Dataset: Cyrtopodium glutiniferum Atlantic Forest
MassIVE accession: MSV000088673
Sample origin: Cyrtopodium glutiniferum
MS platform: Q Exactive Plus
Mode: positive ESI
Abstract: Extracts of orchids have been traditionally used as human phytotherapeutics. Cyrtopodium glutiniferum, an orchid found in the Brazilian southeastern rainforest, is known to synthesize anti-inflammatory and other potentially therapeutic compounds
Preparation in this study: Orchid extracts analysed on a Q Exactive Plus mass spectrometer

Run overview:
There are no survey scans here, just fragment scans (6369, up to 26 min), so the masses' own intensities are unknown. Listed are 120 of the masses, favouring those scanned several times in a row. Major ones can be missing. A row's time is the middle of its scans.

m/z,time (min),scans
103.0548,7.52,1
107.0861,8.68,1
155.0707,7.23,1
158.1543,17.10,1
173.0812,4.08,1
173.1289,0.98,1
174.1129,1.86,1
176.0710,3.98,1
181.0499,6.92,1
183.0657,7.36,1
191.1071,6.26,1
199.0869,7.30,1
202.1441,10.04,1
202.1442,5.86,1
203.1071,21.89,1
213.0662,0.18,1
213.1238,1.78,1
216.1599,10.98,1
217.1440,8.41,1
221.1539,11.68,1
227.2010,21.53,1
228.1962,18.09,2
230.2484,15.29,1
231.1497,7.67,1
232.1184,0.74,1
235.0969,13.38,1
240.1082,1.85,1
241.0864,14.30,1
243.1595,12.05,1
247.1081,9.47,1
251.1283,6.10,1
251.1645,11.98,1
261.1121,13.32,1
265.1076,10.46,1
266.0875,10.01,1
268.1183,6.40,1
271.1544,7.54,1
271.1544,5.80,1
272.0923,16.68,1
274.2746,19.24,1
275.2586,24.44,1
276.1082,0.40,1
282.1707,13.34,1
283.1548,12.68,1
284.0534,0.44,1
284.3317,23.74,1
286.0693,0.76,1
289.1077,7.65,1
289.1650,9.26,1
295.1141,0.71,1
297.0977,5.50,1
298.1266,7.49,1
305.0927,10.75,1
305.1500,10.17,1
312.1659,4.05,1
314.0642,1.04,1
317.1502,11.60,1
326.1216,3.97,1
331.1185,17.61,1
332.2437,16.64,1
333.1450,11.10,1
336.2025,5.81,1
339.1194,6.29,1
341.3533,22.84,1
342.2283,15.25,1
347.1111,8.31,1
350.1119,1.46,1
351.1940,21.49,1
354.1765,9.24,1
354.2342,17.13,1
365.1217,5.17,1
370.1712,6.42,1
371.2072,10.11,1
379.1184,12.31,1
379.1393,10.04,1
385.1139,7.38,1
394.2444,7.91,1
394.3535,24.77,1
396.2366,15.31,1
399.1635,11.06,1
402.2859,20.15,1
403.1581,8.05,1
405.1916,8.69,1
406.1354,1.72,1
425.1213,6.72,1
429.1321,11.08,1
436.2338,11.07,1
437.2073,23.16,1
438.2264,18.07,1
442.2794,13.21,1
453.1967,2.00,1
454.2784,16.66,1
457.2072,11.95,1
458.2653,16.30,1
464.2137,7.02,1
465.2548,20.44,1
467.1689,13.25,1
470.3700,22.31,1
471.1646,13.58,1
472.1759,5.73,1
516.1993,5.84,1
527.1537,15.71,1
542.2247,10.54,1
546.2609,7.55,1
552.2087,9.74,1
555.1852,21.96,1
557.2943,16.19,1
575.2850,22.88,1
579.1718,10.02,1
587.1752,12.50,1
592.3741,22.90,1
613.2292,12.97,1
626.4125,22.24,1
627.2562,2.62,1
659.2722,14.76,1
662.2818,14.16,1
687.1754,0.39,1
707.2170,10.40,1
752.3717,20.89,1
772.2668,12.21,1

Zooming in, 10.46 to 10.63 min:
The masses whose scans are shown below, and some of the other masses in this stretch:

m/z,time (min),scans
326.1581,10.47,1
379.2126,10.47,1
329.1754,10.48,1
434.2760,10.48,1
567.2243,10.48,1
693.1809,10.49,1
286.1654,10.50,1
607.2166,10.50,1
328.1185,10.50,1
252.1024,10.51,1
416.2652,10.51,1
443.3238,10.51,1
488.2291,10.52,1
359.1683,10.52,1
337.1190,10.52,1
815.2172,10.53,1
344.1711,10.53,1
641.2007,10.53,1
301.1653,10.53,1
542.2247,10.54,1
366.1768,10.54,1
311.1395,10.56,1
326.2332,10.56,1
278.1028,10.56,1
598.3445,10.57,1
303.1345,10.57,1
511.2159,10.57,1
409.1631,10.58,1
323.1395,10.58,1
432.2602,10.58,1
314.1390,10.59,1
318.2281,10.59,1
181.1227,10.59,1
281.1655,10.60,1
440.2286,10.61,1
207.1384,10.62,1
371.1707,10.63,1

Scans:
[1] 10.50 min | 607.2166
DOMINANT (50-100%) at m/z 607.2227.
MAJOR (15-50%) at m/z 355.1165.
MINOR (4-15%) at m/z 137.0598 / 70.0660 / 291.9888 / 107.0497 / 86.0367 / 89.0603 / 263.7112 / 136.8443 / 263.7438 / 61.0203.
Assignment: Low-mass fragments fit 107.0497 C7H7O+, 89.0603 C4H9O2+.

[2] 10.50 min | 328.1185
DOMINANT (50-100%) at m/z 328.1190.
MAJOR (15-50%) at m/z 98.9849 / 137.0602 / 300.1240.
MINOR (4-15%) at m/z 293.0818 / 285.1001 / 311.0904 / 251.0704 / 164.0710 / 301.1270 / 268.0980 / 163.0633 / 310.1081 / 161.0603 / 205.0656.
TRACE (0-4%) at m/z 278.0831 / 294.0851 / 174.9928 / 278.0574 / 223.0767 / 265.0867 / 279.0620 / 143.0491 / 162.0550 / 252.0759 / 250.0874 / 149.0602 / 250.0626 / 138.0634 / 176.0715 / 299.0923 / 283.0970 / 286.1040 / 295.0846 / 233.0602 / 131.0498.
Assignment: Tentative composition C18H18NO5+.
Peaks:
  m/z 131.0498 C9H7O+
  m/z 137.0602 C8H9O2+
  m/z 143.0491 C10H7O+
  m/z 149.0602 C9H9O2+
  m/z 161.0603 C10H9O2+
  m/z 162.0550 C9H8NO2+
  m/z 163.0633 C9H9NO2+•
  m/z 164.0710 C9H10NO2+
  m/z 176.0715 C10H10NO2+
  m/z 205.0656 C15H9O+
  m/z 223.0767 C15H11O2+
  m/z 233.0602 C16H9O2+
  m/z 250.0874 C16H12NO2+
  m/z 265.0867 C17H13O3+
  m/z 268.0980 C16H14NO3+
  m/z 278.0831 C17H12NO3+
  m/z 285.1001 C16H15NO4+•
  m/z 293.0818 C18H13O4+
  m/z 299.0923 C17H15O5+
  m/z 300.1240 C17H18NO4+
  m/z 310.1081 C18H16NO4+
  m/z 328.1190 C18H18NO5+ precursor

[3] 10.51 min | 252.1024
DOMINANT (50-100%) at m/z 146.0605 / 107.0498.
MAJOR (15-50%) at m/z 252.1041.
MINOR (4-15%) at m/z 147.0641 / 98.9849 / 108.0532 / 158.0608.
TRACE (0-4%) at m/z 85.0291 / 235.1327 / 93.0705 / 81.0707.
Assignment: C16H14NO2+; most likely C16H13NO2 as [M+H]+. No structure assigned.
Peaks:
  m/z 107.0498 C7H7O+
  m/z 146.0605 C9H8NO+
  m/z 158.0608 C10H8NO+
  m/z 252.1041 C16H14NO2+ precursor
Ranked candidates for C16H13NO2 [M+H]+:
  1-[(4-hydroxyphenyl)methyl]indole-3-carbaldehyde, O=Cc1cn(Cc2ccc(O)cc2)c2ccccc12 10%
  none of these 90%

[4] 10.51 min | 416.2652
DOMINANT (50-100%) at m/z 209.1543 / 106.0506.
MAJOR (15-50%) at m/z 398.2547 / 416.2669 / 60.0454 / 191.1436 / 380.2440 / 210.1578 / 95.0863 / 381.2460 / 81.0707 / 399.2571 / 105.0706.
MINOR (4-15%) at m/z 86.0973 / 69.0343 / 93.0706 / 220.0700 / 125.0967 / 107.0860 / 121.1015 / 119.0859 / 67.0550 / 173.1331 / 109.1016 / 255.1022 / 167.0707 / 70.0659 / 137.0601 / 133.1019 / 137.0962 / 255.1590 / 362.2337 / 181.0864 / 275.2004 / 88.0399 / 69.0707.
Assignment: Composition C21H38NO7+; not identified further.
Peaks:
  m/z 60.0454 C2H6NO+
  m/z 67.0550 C5H7+
  m/z 69.0343 C4H5O+
  m/z 69.0707 C5H9+
  m/z 70.0659 C4H8N+
  m/z 81.0707 C6H9+
  m/z 86.0973 C5H12N+
  m/z 88.0399 C3H6NO2+
  m/z 93.0706 C7H9+
  m/z 95.0863 C7H11+
  m/z 105.0706 C8H9+
  m/z 106.0506 C3H8NO3+
  m/z 107.0860 C8H11+
  m/z 109.1016 C8H13+
  m/z 119.0859 C9H11+
  m/z 121.1015 C9H13+
  m/z 125.0967 C8H13O+
  m/z 133.1019 C10H13+
  m/z 137.0601 C8H9O2+
  m/z 137.0962 C9H13O+
  m/z 167.0707 C9H11O3+
  m/z 173.1331 C13H17+
  m/z 181.0864 C10H13O3+
  m/z 191.1436 C13H19O+
  m/z 209.1543 C13H21O2+
  m/z 362.2337 C21H32NO4+
  m/z 398.2547 C21H36NO6+
  m/z 416.2669 C21H38NO7+ precursor

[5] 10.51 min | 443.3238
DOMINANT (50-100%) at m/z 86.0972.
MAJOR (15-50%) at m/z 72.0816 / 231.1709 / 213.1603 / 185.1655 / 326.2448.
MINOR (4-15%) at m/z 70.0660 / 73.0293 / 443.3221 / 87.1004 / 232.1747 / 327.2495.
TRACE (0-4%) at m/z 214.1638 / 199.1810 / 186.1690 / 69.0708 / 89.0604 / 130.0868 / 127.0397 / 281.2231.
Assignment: C22H43N4O5+; most likely C22H42N4O5 as [M+H]+. No structure assigned. Class: Polypeptides.
Peaks:
  m/z 70.0660 C4H8N+
  m/z 72.0816 C4H10N+
  m/z 73.0293 C3H5O2+
  m/z 86.0972 C5H12N+
  m/z 185.1655 C10H21N2O+
  m/z 213.1603 C11H21N2O2+
  m/z 231.1709 C11H23N2O3+
  m/z 326.2448 C17H32N3O3+
  m/z 443.3221 C22H43N4O5+ precursor
Ranked candidates for C22H42N4O5 [M+H]+:
  CC(C)CC(NC(=O)C(NC(=O)C(CC(C)C)NC(=O)C(N)C(C)C)C(C)C)C(=O)O 11%
  none of these 89%

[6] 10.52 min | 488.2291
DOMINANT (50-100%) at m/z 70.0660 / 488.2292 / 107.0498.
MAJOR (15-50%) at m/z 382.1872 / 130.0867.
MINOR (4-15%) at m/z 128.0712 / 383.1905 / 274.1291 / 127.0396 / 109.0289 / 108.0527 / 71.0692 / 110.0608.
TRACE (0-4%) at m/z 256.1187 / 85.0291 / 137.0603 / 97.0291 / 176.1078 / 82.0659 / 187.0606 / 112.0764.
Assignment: Low-mass fragments fit 130.0867 C6H12NO2+, 128.0712 C6H10NO2+, 127.0396 C6H7O3+, 109.0289 C6H5O2+, 107.0498 C7H7O+.

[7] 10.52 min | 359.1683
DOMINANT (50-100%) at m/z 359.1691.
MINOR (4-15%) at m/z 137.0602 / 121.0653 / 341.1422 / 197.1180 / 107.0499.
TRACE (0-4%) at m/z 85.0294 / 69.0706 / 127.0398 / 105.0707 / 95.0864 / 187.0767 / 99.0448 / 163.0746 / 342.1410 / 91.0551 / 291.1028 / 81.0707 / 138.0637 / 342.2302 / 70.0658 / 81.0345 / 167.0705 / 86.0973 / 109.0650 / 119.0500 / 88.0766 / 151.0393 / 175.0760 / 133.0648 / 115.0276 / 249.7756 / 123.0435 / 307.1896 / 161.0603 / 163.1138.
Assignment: Low-mass fragments fit 127.0398 C6H7O3+, 121.0653 C8H9O+, 109.0650 C7H9O+, 107.0499 C7H7O+, 105.0707 C8H9+, 99.0448 C5H7O2+, 95.0864 C7H11+, 91.0551 C7H7+, 88.0766 C4H10NO+, 86.0973 C5H12N+, 81.0707 C6H9+, 70.0658 C4H8N+, 69.0706 C5H9+.

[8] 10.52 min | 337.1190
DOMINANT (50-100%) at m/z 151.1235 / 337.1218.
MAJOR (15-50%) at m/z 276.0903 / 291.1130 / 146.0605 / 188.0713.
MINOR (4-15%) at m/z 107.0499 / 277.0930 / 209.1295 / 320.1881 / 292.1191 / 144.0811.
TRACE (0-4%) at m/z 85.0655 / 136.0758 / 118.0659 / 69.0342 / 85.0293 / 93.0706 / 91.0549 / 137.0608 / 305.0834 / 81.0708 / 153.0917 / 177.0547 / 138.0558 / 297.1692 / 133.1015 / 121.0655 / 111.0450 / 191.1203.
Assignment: Tentative composition C19H17N2O4+.

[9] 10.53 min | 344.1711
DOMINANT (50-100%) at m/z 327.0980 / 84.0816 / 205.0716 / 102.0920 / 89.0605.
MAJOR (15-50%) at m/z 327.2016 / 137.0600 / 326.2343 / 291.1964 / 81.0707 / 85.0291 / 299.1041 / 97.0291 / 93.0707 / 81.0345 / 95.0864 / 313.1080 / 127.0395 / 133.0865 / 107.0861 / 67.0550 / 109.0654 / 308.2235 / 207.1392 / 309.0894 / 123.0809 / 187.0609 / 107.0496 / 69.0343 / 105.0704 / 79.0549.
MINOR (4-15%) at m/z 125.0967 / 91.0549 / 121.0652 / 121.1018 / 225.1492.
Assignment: Composition C16H26NO7+; not identified further.
Peaks:
  m/z 67.0550 C5H7+
  m/z 69.0343 C4H5O+
  m/z 79.0549 C6H7+
  m/z 81.0345 C5H5O+
  m/z 81.0707 C6H9+
  m/z 85.0291 C4H5O2+
  m/z 89.0605 C4H9O2+
  m/z 91.0549 C7H7+
  m/z 93.0707 C7H9+
  m/z 95.0864 C7H11+
  m/z 97.0291 C5H5O2+
  m/z 105.0704 C8H9+
  m/z 107.0496 C7H7O+
  m/z 107.0861 C8H11+
  m/z 109.0654 C7H9O+
  m/z 121.0652 C8H9O+
  m/z 121.1018 C9H13+
  m/z 123.0809 C8H11O+
  m/z 125.0967 C8H13O+
  m/z 127.0395 C6H7O3+
  m/z 133.0865 C6H13O3+
  m/z 137.0600 C8H9O2+
  m/z 187.0609 C8H11O5+
  m/z 205.0716 C8H13O6+
  m/z 207.1392 C13H19O2+
  m/z 225.1492 C13H21O3+

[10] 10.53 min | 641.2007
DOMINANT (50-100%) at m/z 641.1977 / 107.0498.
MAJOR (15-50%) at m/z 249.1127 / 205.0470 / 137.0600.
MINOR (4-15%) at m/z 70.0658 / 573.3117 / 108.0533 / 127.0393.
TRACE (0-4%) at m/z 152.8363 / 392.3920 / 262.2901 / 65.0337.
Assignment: Low-mass fragments fit 127.0393 C6H7O3+, 107.0498 C7H7O+, 70.0658 C4H8N+.

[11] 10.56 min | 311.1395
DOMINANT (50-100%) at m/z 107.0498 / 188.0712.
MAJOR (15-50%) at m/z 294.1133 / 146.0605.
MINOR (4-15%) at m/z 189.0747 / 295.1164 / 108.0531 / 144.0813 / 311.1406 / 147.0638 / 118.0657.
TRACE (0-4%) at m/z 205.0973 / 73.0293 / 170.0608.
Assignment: C18H18N2O3, [M+H]+: C(=O)(O)C(Cc1c[nH]c2ccccc12)NCc1ccccc1O or an isomer (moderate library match).
Peaks:
  m/z 107.0498 C7H7O+
  m/z 118.0657 C8H8N+
  m/z 144.0813 C10H10N+
  m/z 146.0605 C9H8NO+
  m/z 170.0608 C11H8NO+
  m/z 188.0712 C11H10NO2+
  m/z 205.0973 C11H13N2O2+
  m/z 294.1133 C18H16NO3+
  m/z 311.1406 C18H19N2O3+ precursor

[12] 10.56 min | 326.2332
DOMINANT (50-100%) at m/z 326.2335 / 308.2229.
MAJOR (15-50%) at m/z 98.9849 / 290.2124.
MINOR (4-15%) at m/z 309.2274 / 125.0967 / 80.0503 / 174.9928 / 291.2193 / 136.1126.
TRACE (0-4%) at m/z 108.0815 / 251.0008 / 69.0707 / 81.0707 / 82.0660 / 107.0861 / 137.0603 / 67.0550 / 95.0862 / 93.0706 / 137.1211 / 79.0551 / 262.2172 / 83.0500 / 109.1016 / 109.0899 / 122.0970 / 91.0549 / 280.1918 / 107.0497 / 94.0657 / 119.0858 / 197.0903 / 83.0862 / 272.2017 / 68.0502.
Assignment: Composition C18H32NO4+; not identified further.
Peaks:
  m/z 67.0550 C5H7+
  m/z 69.0707 C5H9+
  m/z 80.0503 C5H6N+
  m/z 81.0707 C6H9+
  m/z 82.0660 C5H8N+
  m/z 95.0862 C7H11+
  m/z 107.0861 C8H11+
  m/z 108.0815 C7H10N+
  m/z 125.0967 C8H13O+
  m/z 136.1126 C9H14N+
  m/z 137.0603 C8H9O2+
  m/z 290.2124 C18H28NO2+
  m/z 308.2229 C18H30NO3+
  m/z 326.2335 C18H32NO4+ precursor

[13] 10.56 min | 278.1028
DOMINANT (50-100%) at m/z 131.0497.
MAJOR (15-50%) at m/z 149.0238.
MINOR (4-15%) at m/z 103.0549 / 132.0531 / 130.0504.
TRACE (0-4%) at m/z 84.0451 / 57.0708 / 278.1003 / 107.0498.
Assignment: Composition C14H16NO5+; not identified further.
Peaks:
  m/z 103.0549 C8H7+
  m/z 130.0504 C5H8NO3+
  m/z 131.0497 C9H7O+
  m/z 149.0238 C8H5O3+

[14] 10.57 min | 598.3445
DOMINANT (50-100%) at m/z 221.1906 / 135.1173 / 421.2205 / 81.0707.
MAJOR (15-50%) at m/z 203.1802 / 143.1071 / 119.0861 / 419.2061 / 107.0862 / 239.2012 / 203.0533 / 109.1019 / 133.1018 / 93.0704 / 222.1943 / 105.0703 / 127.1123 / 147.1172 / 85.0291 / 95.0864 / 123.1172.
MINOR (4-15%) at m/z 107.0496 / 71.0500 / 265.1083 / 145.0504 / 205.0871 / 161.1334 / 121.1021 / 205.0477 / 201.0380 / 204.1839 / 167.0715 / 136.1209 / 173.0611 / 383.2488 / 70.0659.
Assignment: C27H52NO13+; most likely C27H48O13 as [M+NH4]+. No structure assigned.
Peaks:
  m/z 71.0500 C4H7O+
  m/z 81.0707 C6H9+
  m/z 85.0291 C4H5O2+
  m/z 93.0704 C7H9+
  m/z 95.0864 C7H11+
  m/z 105.0703 C8H9+
  m/z 107.0496 C7H7O+
  m/z 107.0862 C8H11+
  m/z 109.1019 C8H13+
  m/z 119.0861 C9H11+
  m/z 121.1021 C9H13+
  m/z 123.1172 C9H15+
  m/z 127.1123 C8H15O+
  m/z 133.1018 C10H13+
  m/z 135.1173 C10H15+
  m/z 143.1071 C8H15O2+
  m/z 145.0504 C6H9O4+
  m/z 147.1172 C11H15+
  m/z 161.1334 C12H17+
  m/z 167.0715 C9H11O3+
  m/z 173.0611 C11H9O2+
  m/z 203.1802 C15H23+
  m/z 205.0871 C12H13O3+
  m/z 221.1906 C15H25O+
  m/z 239.2012 C15H27O2+
  m/z 265.1083 C14H17O5+

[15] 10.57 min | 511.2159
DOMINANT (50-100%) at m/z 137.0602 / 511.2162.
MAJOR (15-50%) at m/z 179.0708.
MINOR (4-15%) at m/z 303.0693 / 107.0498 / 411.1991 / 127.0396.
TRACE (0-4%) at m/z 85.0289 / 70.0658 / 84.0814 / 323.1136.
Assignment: Low-mass fragments fit 107.0498 C7H7O+.

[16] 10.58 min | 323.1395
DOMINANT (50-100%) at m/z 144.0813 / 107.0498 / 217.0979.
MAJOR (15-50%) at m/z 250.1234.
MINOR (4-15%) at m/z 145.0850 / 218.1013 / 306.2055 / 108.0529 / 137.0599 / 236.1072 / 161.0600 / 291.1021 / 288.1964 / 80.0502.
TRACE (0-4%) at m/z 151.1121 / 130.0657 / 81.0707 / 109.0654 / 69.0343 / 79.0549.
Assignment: C19H19N2O3+; most likely C19H18N2O3 as [M+H]+. No structure assigned.
Peaks:
  m/z 80.0502 C5H6N+
  m/z 107.0498 C7H7O+
  m/z 137.0599 C8H9O2+
  m/z 144.0813 C10H10N+
  m/z 161.0600 C10H9O2+
  m/z 217.0979 C12H13N2O2+
  m/z 250.1234 C17H16NO+
Ranked candidates for C19H18N2O3 [M+H]+:
  O=C(O)C1Cc2c([nH]c3ccccc23)CN1Cc1ccc(O)cc1 41%
  none of these 59%

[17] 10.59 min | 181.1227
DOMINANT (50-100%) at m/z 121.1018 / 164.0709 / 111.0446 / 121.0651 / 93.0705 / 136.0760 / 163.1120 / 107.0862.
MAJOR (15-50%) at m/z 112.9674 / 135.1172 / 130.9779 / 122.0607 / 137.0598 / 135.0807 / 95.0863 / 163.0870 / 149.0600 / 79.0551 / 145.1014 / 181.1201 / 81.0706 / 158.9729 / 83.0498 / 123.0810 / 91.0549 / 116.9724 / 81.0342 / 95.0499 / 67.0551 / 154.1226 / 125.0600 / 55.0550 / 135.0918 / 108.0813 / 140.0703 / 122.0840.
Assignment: Composition C11H17O2+; not identified further.
Peaks:
  m/z 55.0550 C4H7+
  m/z 67.0551 C5H7+
  m/z 79.0551 C6H7+
  m/z 81.0342 C5H5O+
  m/z 81.0706 C6H9+
  m/z 83.0498 C5H7O+
  m/z 91.0549 C7H7+
  m/z 93.0705 C7H9+
  m/z 95.0499 C6H7O+
  m/z 95.0863 C7H11+
  m/z 107.0862 C8H11+
  m/z 111.0446 C6H7O2+
  m/z 121.0651 C8H9O+
  m/z 121.1018 C9H13+
  m/z 123.0810 C8H11O+
  m/z 125.0600 C7H9O2+
  m/z 135.0807 C9H11O+
  m/z 135.1172 C10H15+
  m/z 137.0598 C8H9O2+
  m/z 145.1014 C11H13+
  m/z 163.1120 C11H15O+
Ranked candidates for C11H16O2 [M+H]+:
  Dihydroactinidiolide, CC1(C)CCCC2(C)OC(=O)C=C12 34%
  none of these 66%

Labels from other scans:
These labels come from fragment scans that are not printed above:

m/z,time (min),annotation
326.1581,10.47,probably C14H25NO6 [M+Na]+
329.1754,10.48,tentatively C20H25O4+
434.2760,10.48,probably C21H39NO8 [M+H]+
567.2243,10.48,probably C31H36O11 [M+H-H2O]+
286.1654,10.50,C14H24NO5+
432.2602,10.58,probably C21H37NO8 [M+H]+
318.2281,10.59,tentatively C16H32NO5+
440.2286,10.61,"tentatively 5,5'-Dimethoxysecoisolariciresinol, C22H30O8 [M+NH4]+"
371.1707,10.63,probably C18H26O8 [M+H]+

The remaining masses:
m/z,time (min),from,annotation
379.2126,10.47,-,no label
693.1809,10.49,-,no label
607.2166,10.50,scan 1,no label
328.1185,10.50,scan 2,tentatively C18H18NO5+
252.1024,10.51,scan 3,probably C16H13NO2 [M+H]+
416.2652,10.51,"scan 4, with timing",probably [M+H-H2O]+ of the molecule that gives 434.2760 (C21H39NO8)
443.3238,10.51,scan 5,probably C22H42N4O5 [M+H]+
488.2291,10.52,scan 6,no label
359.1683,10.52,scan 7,no label
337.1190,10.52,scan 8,tentatively C19H17N2O4+
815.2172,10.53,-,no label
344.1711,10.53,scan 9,C16H26NO7+
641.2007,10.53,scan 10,no label
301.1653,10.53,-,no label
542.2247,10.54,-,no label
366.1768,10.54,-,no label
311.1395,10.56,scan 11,"tentatively O=C(O)C(Cc1c[nH]c2ccccc12)NCc1ccccc1O or an isomer, C18H18N2O3 [M+H]+"
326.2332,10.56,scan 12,C18H32NO4+
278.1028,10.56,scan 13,C14H16NO5+
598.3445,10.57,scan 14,probably C27H48O13 [M+NH4]+
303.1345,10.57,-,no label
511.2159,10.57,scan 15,no label
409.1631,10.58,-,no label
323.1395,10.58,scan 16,probably C19H18N2O3 [M+H]+
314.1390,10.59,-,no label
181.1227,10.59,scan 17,C11H17O2+
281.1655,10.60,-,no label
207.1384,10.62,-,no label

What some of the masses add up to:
- At 10.48 min, 2 masses probably come from one molecule, C21H39NO8: 434.2760 [M+H]+ and 416.2652 [M+H-H2O]+.